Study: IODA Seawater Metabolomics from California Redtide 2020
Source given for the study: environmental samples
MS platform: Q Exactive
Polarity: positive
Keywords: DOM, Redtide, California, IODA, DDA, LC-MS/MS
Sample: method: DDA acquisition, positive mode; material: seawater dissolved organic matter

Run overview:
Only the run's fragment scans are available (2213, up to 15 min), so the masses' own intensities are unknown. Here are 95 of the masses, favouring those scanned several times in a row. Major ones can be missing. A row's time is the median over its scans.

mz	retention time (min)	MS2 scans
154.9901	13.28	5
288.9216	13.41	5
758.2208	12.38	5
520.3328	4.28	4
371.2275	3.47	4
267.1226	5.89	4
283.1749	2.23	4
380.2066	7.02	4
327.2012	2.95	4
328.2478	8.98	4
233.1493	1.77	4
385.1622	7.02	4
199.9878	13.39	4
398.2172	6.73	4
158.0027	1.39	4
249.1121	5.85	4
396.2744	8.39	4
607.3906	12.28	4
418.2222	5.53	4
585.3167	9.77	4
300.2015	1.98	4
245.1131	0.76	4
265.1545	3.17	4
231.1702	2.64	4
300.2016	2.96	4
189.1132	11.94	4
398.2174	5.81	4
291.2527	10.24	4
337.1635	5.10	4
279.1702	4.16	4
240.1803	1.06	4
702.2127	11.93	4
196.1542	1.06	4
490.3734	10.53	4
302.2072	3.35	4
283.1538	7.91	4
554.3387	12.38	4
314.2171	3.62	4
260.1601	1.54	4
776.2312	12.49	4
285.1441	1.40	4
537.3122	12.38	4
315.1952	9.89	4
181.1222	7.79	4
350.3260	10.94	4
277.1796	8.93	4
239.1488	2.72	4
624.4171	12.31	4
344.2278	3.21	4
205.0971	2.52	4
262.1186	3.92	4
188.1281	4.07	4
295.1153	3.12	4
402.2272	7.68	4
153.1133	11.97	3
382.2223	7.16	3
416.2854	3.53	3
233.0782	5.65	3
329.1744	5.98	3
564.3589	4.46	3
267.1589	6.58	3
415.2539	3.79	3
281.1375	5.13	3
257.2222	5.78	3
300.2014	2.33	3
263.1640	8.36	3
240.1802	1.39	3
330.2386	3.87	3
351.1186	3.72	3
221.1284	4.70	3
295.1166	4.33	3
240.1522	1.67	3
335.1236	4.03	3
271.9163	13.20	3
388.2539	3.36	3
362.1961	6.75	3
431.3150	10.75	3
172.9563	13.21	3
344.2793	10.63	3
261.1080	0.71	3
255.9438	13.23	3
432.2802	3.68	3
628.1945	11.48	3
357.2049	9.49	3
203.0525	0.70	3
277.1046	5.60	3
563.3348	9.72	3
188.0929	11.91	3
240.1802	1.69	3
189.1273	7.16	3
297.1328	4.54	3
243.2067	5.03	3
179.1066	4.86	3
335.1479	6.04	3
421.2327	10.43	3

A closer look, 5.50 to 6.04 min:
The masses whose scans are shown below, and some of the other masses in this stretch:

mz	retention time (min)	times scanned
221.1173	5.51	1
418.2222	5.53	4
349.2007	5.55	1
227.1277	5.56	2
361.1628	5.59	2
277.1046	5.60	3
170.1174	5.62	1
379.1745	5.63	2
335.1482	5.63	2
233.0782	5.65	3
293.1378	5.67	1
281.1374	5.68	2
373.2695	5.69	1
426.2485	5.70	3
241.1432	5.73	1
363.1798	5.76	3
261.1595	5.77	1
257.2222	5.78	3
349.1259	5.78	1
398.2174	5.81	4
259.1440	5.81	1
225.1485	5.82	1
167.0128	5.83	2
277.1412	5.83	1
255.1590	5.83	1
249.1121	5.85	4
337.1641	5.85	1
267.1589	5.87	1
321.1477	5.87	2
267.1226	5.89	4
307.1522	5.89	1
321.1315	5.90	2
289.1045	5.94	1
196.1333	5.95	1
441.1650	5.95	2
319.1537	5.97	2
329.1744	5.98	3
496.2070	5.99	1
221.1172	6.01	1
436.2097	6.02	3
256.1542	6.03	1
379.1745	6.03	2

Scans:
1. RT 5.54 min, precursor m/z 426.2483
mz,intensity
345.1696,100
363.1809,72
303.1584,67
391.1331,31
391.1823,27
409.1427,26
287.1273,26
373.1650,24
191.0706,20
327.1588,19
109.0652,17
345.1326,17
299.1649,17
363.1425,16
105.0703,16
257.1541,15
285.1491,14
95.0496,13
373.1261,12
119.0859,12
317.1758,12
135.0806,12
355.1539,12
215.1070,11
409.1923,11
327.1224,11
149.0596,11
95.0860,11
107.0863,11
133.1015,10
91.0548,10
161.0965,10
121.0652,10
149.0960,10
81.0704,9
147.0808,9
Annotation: C22H36NO7+; most likely C22H32O7 as [M+NH4]+. No structure assigned. (p = 0.77).
Fragment ions:
363.1809 C20H27O6+
345.1696 C20H25O5+
327.1588 C20H23O4+
317.1758 C19H25O4+
299.1649 C19H23O3+
215.1070 C14H15O2+
191.0706 C11H11O3+
161.0965 C11H13O+
149.0960 C10H13O+
149.0596 C9H9O2+
147.0808 C10H11O+
135.0806 C9H11O+
121.0652 C8H9O+
119.0859 C9H11+
109.0652 C7H9O+
107.0863 C8H11+
105.0703 C8H9+
95.0860 C7H11+
95.0496 C6H7O+
91.0548 C7H7+
81.0704 C6H9+

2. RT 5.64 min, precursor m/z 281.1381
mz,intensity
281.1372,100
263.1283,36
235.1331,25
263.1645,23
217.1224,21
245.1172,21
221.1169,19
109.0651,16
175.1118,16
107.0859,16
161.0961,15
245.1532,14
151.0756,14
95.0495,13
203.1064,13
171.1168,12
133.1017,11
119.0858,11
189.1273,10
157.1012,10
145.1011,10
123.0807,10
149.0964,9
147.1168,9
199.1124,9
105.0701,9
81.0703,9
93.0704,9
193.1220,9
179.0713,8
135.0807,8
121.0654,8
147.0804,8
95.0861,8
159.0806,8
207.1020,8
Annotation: Precursor loses H2O to 263.1283, 2 H2O to 245.1172, CH2O2 to 235.1331, CH2O2 + H2O to 217.1224. Low-mass fragments fit 171.1168 C13H15+, 157.1012 C12H13+, 149.0964 C10H13O+, 147.1168 C11H15+, 135.0807 C9H11O+, 123.0807 C8H11O+, 121.0654 C8H9O+, 119.0858 C9H11+, 109.0651 C7H9O+, 107.0859 C8H11+, 105.0701 C8H9+, 95.0861 C7H11+, 95.0495 C6H7O+, 93.0704 C7H9+, 81.0703 C6H9+.

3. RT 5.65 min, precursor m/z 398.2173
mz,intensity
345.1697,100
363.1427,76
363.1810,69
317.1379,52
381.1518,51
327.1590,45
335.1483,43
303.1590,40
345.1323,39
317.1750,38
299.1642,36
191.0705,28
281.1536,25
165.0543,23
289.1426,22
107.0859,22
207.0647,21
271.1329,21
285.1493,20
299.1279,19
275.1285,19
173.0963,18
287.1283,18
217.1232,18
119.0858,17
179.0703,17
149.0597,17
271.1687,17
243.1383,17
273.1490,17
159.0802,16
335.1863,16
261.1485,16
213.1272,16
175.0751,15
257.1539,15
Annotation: C20H32NO7+; most likely C20H28O7 as [M+NH4]+. No structure assigned. This scan alone may not settle the call. (p = 0.87).
Fragment ions:
363.1810 C20H27O6+ (loss of H2O + NH3)
345.1697 C20H25O5+ (loss of 2 H2O + NH3)
335.1863 C19H27O5+ (loss of CH5NO2)
327.1590 C20H23O4+
317.1750 C19H25O4+
317.1379 C18H21O5+
303.1590 C18H23O4+
299.1642 C19H23O3+
299.1279 C18H19O4+
287.1283 C17H19O4+
285.1493 C18H21O3+
281.1536 C19H21O2+
273.1490 C17H21O3+
271.1329 C17H19O3+
261.1485 C16H21O3+ (loss of C4H11NO4)
257.1539 C17H21O2+
217.1232 C14H17O2+ (loss of C6H15NO5)
213.1272 C15H17O+
207.0647 C11H11O4+ (loss of C9H21NO3)
191.0705 C11H11O3+
179.0703 C10H11O3+
175.0751 C11H11O2+
173.0963 C12H13O+
165.0543 C9H9O3+
159.0802 C11H11O+
149.0597 C9H9O2+
119.0858 C9H11+
107.0859 C8H11+

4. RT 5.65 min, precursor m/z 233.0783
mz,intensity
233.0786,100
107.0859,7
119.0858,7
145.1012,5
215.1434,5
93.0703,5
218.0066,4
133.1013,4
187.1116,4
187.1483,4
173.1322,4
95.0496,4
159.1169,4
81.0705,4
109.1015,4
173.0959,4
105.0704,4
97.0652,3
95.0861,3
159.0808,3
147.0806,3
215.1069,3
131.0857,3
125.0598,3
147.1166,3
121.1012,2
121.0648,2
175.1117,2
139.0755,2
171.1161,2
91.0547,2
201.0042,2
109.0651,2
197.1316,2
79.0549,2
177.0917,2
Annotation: Ion formula probably C11H14NaO4+. (p = 0.59).
Fragment ions:
233.0786 C11H14NaO4+ precursor
159.0808 C11H11O+
147.0806 C10H11O+ (loss of CH3NaO3)
139.0755 C8H11O2+ (loss of C3H3NaO2)
131.0857 C10H11+ (loss of CH3NaO4)
125.0598 C7H9O2+ (loss of C4H5NaO2)
121.0648 C8H9O+ (loss of C3H5NaO3)
119.0858 C9H11+ (loss of C2H3NaO4)
109.1015 C8H13+ (loss of C3HNaO4)
109.0651 C7H9O+ (loss of C4H5NaO3)
107.0859 C8H11+ (loss of C3H3NaO4)
105.0704 C8H9+ (loss of C3H5NaO4)
97.0652 C6H9O+ (loss of C5H5NaO3)
95.0861 C7H11+ (loss of C4H3NaO4)
95.0496 C6H7O+ (loss of C5H7NaO3)
93.0703 C7H9+ (loss of C4H5NaO4)
91.0547 C7H7+ (loss of C4H7NaO4)
81.0705 C6H9+ (loss of C5H5NaO4)
79.0549 C6H7+ (loss of C5H7NaO4)

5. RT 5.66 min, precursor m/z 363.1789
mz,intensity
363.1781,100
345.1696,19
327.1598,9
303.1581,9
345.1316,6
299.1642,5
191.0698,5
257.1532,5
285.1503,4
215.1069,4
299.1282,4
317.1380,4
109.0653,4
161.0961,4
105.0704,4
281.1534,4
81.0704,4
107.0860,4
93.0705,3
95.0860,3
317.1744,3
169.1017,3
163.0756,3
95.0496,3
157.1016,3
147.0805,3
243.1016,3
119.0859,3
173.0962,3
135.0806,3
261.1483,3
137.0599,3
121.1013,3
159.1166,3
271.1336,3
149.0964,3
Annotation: Precursor loses H2O to 345.1696, 2 H2O to 327.1598, C2H4O2 to 303.1581, CH2O2 + H2O to 299.1642. Low-mass fragments fit 169.1017 C13H13+, 159.1166 C12H15+, 157.1016 C12H13+, 149.0964 C10H13O+, 135.0806 C9H11O+, 119.0859 C9H11+, 109.0653 C7H9O+, 107.0860 C8H11+, 105.0704 C8H9+, 95.0860 C7H11+, 95.0496 C6H7O+, 93.0705 C7H9+, 81.0704 C6H9+.

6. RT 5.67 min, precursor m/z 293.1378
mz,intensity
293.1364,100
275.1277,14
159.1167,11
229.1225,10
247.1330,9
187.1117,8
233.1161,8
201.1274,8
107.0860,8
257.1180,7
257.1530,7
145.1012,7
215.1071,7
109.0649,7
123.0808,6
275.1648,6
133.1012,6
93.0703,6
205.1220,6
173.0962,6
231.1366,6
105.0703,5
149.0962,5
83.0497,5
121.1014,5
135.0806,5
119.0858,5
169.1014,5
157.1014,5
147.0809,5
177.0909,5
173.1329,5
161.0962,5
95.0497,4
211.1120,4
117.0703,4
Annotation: Probably not a sample metabolite as such: calcium adduct ion, CaC13H26O3Na+. (p = 0.51)

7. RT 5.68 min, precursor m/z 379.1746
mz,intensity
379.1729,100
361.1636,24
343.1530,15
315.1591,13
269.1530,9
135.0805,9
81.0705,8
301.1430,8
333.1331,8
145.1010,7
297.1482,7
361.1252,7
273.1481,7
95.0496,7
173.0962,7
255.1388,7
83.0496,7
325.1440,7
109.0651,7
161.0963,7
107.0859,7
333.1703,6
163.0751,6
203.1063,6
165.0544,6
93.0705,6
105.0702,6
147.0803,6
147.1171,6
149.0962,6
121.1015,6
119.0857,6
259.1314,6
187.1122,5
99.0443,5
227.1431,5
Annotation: Precursor loses CH2O2 to 333.1703, C2H6O to 333.1331, 3 H2O to 325.1440, CH2O2 + H2O to 315.1591. Low-mass fragments fit 149.0962 C10H13O+, 147.1171 C11H15+, 135.0805 C9H11O+, 119.0857 C9H11+, 109.0651 C7H9O+, 107.0859 C8H11+, 105.0702 C8H9+, 99.0443 C5H7O2+, 95.0496 C6H7O+, 93.0705 C7H9+, 83.0496 C5H7O+, 81.0705 C6H9+.

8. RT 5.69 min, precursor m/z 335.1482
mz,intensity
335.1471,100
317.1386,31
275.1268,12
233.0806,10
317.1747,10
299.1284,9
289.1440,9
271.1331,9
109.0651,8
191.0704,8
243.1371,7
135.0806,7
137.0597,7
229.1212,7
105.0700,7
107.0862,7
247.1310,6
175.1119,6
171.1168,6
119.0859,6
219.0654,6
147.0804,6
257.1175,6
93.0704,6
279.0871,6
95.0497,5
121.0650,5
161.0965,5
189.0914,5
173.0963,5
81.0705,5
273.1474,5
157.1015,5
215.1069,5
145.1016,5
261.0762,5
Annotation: Precursor loses H2O to 317.1386, 2 H2O to 299.1284, CH2O2 to 289.1440, C2H4O2 to 275.1268. Low-mass fragments fit 171.1168 C13H15+, 157.1015 C12H13+, 135.0806 C9H11O+, 121.0650 C8H9O+, 119.0859 C9H11+, 109.0651 C7H9O+, 107.0862 C8H11+, 105.0700 C8H9+, 95.0497 C6H7O+, 93.0704 C7H9+, 81.0705 C6H9+.

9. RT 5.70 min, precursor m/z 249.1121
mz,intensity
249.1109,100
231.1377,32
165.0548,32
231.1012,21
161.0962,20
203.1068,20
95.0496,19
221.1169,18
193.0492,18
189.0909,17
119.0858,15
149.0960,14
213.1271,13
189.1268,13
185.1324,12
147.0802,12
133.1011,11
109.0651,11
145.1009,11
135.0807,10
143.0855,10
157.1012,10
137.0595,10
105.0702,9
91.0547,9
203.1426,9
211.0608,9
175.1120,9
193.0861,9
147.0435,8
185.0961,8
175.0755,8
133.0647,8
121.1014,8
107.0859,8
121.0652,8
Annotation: Precursor loses H2O to 231.1012, CO to 221.1169, CH2O2 to 203.1068, C4H8 to 193.0492. Low-mass fragments fit 157.1012 C12H13+, 143.0855 C11H11+, 135.0807 C9H11O+, 121.0652 C8H9O+, 119.0858 C9H11+, 109.0651 C7H9O+, 107.0859 C8H11+, 105.0702 C8H9+, 95.0496 C6H7O+, 91.0547 C7H7+.

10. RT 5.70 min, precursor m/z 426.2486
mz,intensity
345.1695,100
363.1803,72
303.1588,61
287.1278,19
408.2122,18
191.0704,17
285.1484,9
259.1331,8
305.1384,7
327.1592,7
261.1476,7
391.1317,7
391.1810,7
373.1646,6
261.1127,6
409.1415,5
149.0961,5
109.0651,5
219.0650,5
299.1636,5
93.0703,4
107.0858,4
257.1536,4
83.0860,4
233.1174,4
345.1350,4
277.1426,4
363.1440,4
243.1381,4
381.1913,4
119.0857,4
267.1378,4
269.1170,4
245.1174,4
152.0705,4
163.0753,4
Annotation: C22H36NO7+; most likely C22H32O7 as [M+NH4]+. No structure assigned. This scan alone may not settle the call. (p = 0.73).
Fragment ions:
363.1803 C20H27O6+
345.1695 C20H25O5+
327.1592 C20H23O4+
233.1174 C14H17O3+ (loss of C8H19NO4)
219.0650 C12H11O4+
191.0704 C11H11O3+
149.0961 C10H13O+
109.0651 C7H9O+
107.0858 C8H11+
93.0703 C7H9+
83.0860 C6H11+

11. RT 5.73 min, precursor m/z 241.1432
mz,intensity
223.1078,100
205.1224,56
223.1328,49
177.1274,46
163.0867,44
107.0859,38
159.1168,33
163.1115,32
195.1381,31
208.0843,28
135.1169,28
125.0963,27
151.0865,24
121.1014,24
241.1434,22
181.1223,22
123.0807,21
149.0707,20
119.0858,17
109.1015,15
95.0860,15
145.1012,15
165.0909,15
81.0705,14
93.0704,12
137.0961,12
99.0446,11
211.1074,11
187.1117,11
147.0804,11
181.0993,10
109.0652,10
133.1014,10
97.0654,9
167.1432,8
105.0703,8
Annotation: The ion is C13H21O4+. (p = 1.00).
Fragment ions:
241.1434 C13H21O4+ precursor
223.1328 C13H19O3+ (loss of H2O)
205.1224 C13H17O2+ (loss of 2 H2O)
195.1381 C12H19O2+ (loss of CH2O2)
187.1117 C13H15O+ (loss of 3 H2O)
181.1223 C11H17O2+ (loss of C2H4O2)
177.1274 C12H17O+ (loss of CH2O2 + H2O)
167.1432 C11H19O+ (loss of C2H2O3)
165.0909 C10H13O2+ (loss of C3H8O2)
163.1115 C11H15O+ (loss of C2H6O3)
159.1168 C12H15+
147.0804 C10H11O+
137.0961 C9H13O+ (loss of C4H8O3)
135.1169 C10H15+ (loss of C3H6O4)
125.0963 C8H13O+ (loss of C5H8O3)
123.0807 C8H11O+ (loss of C5H10O3)
119.0858 C9H11+ (loss of C4H10O4)
109.1015 C8H13+ (loss of C5H8O4)
109.0652 C7H9O+ (loss of C6H12O3)
107.0859 C8H11+ (loss of C5H10O4)
105.0703 C8H9+ (loss of C5H12O4)
99.0446 C5H7O2+ (loss of C8H14O2)
97.0654 C6H9O+ (loss of C7H12O3)
95.0860 C7H11+ (loss of C6H10O4)
93.0704 C7H9+ (loss of C6H12O4)
81.0705 C6H9+ (loss of C7H12O4)

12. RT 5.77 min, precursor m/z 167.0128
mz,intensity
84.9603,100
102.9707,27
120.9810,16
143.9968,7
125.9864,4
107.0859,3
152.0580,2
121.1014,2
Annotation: Reads as inorganic or metal-containing ion. (p = 0.80)

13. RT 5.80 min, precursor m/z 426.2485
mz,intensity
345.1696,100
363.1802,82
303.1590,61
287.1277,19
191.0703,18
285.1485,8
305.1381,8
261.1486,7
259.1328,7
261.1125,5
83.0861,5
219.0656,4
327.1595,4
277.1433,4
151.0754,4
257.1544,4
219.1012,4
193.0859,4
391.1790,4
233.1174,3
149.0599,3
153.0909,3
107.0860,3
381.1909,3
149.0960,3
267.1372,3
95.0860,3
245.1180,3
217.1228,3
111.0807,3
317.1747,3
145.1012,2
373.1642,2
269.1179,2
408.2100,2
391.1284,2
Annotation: C22H36NO7+; most likely C22H32O7 as [M+NH4]+. No structure assigned. This scan alone may not settle the call. (p = 0.73).
Fragment ions:
363.1802 C20H27O6+
345.1696 C20H25O5+
327.1595 C20H23O4+
261.1486 C16H21O3+ (loss of C6H15NO4)
219.0656 C12H11O4+
191.0703 C11H11O3+
83.0861 C6H11+

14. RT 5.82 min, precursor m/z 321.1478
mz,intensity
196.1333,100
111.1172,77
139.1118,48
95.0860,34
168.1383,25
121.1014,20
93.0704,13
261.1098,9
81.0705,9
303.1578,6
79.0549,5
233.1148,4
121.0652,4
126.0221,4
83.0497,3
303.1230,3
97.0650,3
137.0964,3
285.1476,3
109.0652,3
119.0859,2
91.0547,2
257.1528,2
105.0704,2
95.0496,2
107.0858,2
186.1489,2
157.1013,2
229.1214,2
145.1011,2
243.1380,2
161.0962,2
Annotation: Ion formula probably C13H25N2O5S+. (p = 0.70). Class: Carboxylic acids and derivatives.
Ranked candidates for C13H24N2O5S [M+H]+:
CCCCCCC=CC(=O)NCC(=O)NCCS(=O)(=O)O (in silico): 14%
none of these: 86%
Fragment ions:
196.1333 C11H18NO2+ (loss of C2H7NO3S)
168.1383 C10H18NO+ (loss of C3H7NO4S)
139.1118 C9H15O+ (loss of C4H10N2O4S)
121.0652 C8H9O+
111.1172 C8H15+
95.0860 C7H11+
93.0704 C7H9+
81.0705 C6H9+
79.0549 C6H7+

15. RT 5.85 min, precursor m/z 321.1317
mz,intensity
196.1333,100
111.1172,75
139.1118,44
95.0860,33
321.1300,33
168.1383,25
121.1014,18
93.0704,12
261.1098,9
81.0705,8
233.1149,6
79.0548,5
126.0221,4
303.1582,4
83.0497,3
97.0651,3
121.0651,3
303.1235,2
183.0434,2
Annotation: Low-mass fragments fit 139.1118 C9H15O+, 111.1172 C8H15+, 95.0860 C7H11+, 93.0704 C7H9+, 81.0705 C6H9+.

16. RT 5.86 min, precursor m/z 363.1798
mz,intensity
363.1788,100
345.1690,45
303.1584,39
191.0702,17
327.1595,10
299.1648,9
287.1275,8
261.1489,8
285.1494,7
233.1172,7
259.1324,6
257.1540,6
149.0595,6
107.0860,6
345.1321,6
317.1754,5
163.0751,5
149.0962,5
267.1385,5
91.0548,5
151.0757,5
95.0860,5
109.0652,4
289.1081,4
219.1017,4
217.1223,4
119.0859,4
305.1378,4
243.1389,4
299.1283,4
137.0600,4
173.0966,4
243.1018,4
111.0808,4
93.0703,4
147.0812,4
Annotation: Precursor loses 2 H2O to 327.1595, CH2O2 to 317.1754, CH2O2 + H2O to 299.1648. Low-mass fragments fit 149.0962 C10H13O+, 119.0859 C9H11+, 111.0808 C7H11O+, 109.0652 C7H9O+, 107.0860 C8H11+, 95.0860 C7H11+, 93.0703 C7H9+, 91.0548 C7H7+.

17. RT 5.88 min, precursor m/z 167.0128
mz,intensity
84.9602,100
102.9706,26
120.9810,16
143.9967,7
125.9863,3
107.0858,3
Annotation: Reads as inorganic or metal-containing ion. (p = 0.80)

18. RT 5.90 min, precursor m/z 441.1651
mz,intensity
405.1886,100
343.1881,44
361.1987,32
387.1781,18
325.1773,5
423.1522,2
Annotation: C20H31ClNaO7+; most likely C20H31ClO7 as [M+Na]+. No structure assigned. (p = 0.86).
Fragment ions:
405.1886 C20H30NaO7+ (loss of HCl)
361.1987 C19H30NaO5+ (loss of CHClO2)
343.1881 C19H28NaO4+ (loss of CH3ClO3)

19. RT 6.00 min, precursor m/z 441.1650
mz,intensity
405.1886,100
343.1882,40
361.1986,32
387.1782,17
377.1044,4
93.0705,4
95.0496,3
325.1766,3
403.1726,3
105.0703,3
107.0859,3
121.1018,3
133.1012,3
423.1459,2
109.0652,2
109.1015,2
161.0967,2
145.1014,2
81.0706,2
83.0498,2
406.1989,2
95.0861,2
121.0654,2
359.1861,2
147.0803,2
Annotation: C20H31ClNaO7+; most likely C20H31ClO7 as [M+Na]+. No structure assigned. (p = 0.86).
Fragment ions:
405.1886 C20H30NaO7+ (loss of HCl)
361.1986 C19H30NaO5+ (loss of CHClO2)
343.1882 C19H28NaO4+ (loss of CH3ClO3)

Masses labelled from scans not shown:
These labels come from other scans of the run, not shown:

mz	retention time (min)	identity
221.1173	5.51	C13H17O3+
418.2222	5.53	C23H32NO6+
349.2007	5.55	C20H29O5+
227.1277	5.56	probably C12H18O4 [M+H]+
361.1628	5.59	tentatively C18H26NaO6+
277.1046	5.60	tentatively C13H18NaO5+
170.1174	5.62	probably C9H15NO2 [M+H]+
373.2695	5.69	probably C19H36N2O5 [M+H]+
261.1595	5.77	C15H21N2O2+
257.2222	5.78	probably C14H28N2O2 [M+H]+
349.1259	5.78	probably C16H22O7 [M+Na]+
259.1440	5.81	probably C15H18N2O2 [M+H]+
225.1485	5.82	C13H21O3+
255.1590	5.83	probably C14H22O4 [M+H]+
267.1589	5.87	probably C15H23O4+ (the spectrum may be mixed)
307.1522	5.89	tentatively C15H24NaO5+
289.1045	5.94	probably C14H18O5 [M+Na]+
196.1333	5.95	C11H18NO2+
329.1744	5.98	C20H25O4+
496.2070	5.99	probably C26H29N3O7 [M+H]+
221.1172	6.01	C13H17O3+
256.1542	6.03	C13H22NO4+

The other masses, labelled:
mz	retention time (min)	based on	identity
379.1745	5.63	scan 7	unlabelled
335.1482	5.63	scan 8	unlabelled
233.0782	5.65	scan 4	tentatively C11H14NaO4+
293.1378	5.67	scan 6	probably a calcium adduct ion
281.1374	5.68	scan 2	unlabelled
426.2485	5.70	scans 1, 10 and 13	probably C22H32O7 [M+NH4]+
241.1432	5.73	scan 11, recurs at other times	C13H21O4+ (perhaps background, or a peak's tail)
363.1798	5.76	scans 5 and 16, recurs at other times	unlabelled (perhaps background, or a peak's tail)
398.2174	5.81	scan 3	probably C20H28O7 [M+NH4]+
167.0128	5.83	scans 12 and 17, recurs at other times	probably an inorganic or metal-containing ion (perhaps background, or a peak's tail)
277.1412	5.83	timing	probably [M+Na]+ of the molecule that gives 255.1590 (C14H22O4)
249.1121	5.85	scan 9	unlabelled
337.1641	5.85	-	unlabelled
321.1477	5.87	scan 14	tentatively C13H25N2O5S+
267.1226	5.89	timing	probably [M+H]+ of the molecule that gives 289.1045 (C14H18O5)
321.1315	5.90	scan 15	unlabelled
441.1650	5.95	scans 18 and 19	probably C20H31ClO7 [M+Na]+
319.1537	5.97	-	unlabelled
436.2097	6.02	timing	probably [M+NH4]+ of the molecule that gives 441.1650 (C20H31ClO7)
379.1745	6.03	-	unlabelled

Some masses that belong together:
- At 5.83 min, 2 masses probably come from one molecule, C14H22O4: 255.1590 [M+H]+ and 277.1412 [M+Na]+.
- At 5.94 min, 2 masses probably come from one molecule, C14H18O5: 289.1045 [M+Na]+ and 267.1226 [M+H]+.
- At 5.95 min, 2 masses probably come from one molecule, C20H31ClO7: 441.1650 [M+Na]+ and 436.2097 [M+NH4]+.